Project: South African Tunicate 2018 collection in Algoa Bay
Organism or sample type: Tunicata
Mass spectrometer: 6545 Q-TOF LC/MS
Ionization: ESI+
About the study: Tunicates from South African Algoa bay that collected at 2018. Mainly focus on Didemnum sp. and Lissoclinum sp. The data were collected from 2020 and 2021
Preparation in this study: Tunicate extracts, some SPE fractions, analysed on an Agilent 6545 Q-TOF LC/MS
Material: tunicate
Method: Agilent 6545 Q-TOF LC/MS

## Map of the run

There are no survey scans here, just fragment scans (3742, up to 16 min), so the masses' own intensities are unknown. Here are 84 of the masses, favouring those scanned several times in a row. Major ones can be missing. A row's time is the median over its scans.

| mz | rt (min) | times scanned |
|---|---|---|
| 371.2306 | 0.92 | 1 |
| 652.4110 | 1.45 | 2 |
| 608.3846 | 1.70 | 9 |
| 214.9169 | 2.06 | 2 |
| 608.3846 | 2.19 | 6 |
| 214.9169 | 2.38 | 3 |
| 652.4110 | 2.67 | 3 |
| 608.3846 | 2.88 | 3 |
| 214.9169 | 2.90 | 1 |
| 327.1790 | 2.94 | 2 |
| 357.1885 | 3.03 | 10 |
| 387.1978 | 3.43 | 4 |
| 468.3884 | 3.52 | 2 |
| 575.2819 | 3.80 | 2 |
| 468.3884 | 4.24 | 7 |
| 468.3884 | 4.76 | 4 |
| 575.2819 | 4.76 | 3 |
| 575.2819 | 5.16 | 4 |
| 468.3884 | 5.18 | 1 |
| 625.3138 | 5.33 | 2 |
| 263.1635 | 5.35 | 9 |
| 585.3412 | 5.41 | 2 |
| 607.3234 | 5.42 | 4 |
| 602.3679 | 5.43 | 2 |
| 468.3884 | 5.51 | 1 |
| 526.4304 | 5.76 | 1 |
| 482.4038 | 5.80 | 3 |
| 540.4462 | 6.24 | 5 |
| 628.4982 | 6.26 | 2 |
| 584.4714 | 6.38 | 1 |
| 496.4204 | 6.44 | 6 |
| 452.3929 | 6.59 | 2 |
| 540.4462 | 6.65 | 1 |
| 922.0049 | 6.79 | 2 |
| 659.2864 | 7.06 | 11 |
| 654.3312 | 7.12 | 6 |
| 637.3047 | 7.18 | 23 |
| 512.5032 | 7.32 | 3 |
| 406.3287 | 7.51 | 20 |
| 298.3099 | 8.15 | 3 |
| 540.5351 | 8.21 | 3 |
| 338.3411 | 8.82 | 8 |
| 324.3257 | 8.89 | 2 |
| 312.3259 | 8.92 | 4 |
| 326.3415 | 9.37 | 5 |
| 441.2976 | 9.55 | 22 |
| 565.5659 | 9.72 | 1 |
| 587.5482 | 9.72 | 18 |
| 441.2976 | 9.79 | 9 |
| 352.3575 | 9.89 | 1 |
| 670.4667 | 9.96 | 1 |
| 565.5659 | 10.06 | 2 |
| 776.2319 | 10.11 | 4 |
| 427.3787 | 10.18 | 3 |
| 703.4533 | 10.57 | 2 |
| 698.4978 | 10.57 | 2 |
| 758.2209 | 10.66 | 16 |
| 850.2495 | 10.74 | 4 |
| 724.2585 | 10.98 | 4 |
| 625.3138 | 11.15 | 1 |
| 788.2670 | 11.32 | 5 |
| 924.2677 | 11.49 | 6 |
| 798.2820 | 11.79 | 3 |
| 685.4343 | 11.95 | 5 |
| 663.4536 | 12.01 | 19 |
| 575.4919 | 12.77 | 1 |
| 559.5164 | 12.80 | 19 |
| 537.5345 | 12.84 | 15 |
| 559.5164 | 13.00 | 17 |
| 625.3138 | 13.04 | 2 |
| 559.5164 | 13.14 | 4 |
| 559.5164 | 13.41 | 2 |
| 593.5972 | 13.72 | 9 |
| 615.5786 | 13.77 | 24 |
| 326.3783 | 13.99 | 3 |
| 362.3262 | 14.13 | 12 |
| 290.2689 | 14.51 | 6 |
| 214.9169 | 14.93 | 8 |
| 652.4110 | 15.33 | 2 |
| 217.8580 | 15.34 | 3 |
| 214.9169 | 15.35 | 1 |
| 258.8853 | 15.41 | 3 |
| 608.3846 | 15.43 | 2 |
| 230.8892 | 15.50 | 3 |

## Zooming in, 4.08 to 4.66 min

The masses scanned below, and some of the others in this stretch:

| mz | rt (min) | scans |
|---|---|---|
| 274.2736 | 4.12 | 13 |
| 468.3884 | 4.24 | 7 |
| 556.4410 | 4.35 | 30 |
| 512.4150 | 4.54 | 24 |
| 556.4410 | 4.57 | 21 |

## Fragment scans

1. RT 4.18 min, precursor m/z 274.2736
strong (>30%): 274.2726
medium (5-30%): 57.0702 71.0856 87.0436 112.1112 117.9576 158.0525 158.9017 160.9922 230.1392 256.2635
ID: The ion is C16H36NO2+. Estimated probability 0.99.

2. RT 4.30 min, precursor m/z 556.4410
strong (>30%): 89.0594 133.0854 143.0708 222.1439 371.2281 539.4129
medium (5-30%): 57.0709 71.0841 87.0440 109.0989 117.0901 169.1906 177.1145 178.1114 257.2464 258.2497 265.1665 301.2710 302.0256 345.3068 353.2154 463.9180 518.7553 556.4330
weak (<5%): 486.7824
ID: The ion is C28H62NO9+. Estimated probability 1.00. Likely class: Organooxygen compounds.

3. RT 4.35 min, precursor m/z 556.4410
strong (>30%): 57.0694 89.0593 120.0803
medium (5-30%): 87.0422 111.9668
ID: The ion is C28H62NO9+. Estimated probability 0.91.

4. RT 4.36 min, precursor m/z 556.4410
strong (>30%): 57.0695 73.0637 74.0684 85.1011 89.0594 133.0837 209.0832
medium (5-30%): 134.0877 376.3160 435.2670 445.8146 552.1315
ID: C28H62NO9+; most likely C28H58O9 as [M+NH4]+. No structure assigned. Estimated probability 1.00. Likely class: Organooxygen compounds.
Ranked candidates for C28H58O9 [M+NH4]+:
  Octaethylene glycol monododecyl ether, CCCCCCCCCCCCOCCOCCOCCOCCOCCOCCOCCOCCO 45%
  CCCCCCOCCOCCOCCOCCOCCOCCOCCOCCOCCCCCC 5%
  CCCCCCCOCCOCCOCCOCCOCCOCCOCCOCCOCCCCC 3%
  not listed 47%

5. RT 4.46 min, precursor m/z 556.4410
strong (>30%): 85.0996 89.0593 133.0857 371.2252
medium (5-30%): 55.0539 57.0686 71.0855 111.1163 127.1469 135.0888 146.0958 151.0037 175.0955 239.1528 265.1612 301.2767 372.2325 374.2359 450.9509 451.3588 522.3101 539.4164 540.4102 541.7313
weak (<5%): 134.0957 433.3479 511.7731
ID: C28H62NO9+; most likely C28H58O9 as [M+NH4]+. No structure assigned. Estimated probability 0.94. Likely class: Organooxygen compounds.
Ranked candidates for C28H58O9 [M+NH4]+:
  Octaethylene glycol monododecyl ether, CCCCCCCCCCCCOCCOCCOCCOCCOCCOCCOCCOCCO 50%
  CCCCCCOCCOCCOCCOCCOCCOCCOCCOCCOCCCCCC 4%
  not listed 46%

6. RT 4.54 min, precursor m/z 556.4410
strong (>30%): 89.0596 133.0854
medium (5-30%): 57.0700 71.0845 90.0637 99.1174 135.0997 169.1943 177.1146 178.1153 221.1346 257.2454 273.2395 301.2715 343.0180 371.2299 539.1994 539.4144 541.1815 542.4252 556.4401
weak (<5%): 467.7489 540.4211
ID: C28H62NO9+; most likely C28H58O9 as [M+NH4]+. No structure assigned. Estimated probability 1.00. Likely class: Organooxygen compounds.
Ranked candidates for C28H58O9 [M+NH4]+:
  Octaethylene glycol monododecyl ether, CCCCCCCCCCCCOCCOCCOCCOCCOCCOCCOCCOCCO 50%
  CCCCCCCOCCOCCOCCOCCOCCOCCOCCOCCOCCCCC 8%
  CCCCCCOCCOCCOCCOCCOCCOCCOCCOCCOCCCCCC 4%
  not listed 38%

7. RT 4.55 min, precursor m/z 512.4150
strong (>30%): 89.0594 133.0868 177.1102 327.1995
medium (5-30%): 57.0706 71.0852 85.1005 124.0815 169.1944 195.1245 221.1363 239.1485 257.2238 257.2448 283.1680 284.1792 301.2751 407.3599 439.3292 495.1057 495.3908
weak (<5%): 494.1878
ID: C26H58NO8+; most likely C26H54O8 as [M+NH4]+. No structure assigned. Estimated probability 0.83. Likely class: Organooxygen compounds.
Ranked candidates for C26H54O8 [M+NH4]+:
  Dodecylheptaglycol, CCCCCCCCCCCCOCCOCCOCCOCCOCCOCCOCCO 47%
  CCCCCCOCCOCCOCCOCCOCCOCCOCCOCCCCCC 4%
  not listed 49%

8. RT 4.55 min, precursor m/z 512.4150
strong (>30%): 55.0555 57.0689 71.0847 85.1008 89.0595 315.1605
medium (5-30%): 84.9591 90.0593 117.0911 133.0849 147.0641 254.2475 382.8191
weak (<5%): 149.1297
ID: The ion is C26H58NO8+. This scan alone may not settle the call. Estimated probability 0.96.
Ranked candidates for C26H54O8 [M+NH4]+:
  Dodecylheptaglycol, CCCCCCCCCCCCOCCOCCOCCOCCOCCOCCOCCO 35%
  CCCCCCCCOCCOCCOCCOCCOCCOCCOCCOCCCC 5%
  CCCCCCOCCOCCOCCOCCOCCOCCOCCOCCCCCC 4%
  CCCCCCCOCCOCCOCCOCCOCCOCCOCCOCCCCC 3%
  not listed 53%

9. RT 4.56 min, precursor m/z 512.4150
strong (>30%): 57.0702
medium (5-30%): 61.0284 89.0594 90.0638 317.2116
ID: Best ion formula, uncertain: C26H58NO8+. Estimated probability 0.64.
Ranked candidates for C26H54O8 [M+NH4]+:
  Dodecylheptaglycol, CCCCCCCCCCCCOCCOCCOCCOCCOCCOCCOCCO 27%
  CC(C)(C)CCOCCOCCOCCOCCOCCOCCOCCOCCC(C)(C)C 3%
  not listed 70%

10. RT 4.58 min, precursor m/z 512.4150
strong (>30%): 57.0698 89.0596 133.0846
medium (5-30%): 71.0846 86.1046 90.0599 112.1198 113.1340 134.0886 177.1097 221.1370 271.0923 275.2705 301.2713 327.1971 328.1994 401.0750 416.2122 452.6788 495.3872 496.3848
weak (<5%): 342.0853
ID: C26H58NO8+; most likely C26H54O8 as [M+NH4]+. No structure assigned.

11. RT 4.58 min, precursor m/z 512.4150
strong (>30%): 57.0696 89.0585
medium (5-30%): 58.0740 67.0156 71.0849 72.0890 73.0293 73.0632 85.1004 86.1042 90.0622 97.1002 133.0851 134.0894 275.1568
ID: The ion is C26H58NO8+. This scan alone may not settle the call.

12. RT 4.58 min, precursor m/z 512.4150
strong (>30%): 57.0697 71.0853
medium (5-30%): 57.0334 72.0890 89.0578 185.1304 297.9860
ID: [M+NH4]+ of C26H54O8; a weak lead is Dodecylheptaglycol, CCCCCCCCCCCCOCCOCCOCCOCCOCCOCCOCCO or something close to it. Estimated probability 0.51. Likely class: Organooxygen compounds.

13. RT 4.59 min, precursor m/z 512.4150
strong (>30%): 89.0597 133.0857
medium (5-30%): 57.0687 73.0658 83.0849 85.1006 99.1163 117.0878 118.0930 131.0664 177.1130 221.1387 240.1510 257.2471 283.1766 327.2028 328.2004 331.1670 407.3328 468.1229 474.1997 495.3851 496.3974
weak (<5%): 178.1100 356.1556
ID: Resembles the [M+NH4]+ spectrum of Polidocanol (CCCCCCCCCCCCOCCOCCOCCOCCOCCOCCOCCOCCOCCO, m/z 600.4681); the precursor differs by -C4H8O2. Likely C26H54O8, observed as [M+NH4]+. The link is tentative.

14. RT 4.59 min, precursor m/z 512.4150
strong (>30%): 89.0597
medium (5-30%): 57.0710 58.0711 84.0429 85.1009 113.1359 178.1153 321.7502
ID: [M+NH4]+ of C26H54O8; a weak lead is Dodecylheptaglycol, CCCCCCCCCCCCOCCOCCOCCOCCOCCOCCOCCO or something close to it. This scan alone may not settle the call. Estimated probability 0.66.

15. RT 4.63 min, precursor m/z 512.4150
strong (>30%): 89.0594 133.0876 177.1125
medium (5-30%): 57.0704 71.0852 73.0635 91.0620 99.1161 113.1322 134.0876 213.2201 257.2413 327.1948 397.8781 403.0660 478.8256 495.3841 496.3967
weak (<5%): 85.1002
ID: The ion is C26H58NO8+. Estimated probability 0.95.

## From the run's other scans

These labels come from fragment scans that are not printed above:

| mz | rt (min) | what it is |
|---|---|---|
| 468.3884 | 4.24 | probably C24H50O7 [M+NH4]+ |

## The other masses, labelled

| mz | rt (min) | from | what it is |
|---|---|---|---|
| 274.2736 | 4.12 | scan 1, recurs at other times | C16H36NO2+ (perhaps background, or a peak's tail) |
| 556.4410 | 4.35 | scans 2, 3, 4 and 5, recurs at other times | probably C28H58O9 [M+NH4]+ (perhaps background, or a peak's tail) |
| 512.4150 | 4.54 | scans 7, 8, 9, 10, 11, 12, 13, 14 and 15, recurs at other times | tentatively Dodecylheptaglycol or an isomer, C26H54O8 [M+NH4]+, usually a lab contaminant (perhaps background, or a peak's tail) |
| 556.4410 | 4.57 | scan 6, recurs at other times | probably C28H58O9 [M+NH4]+ (perhaps background, or a peak's tail) |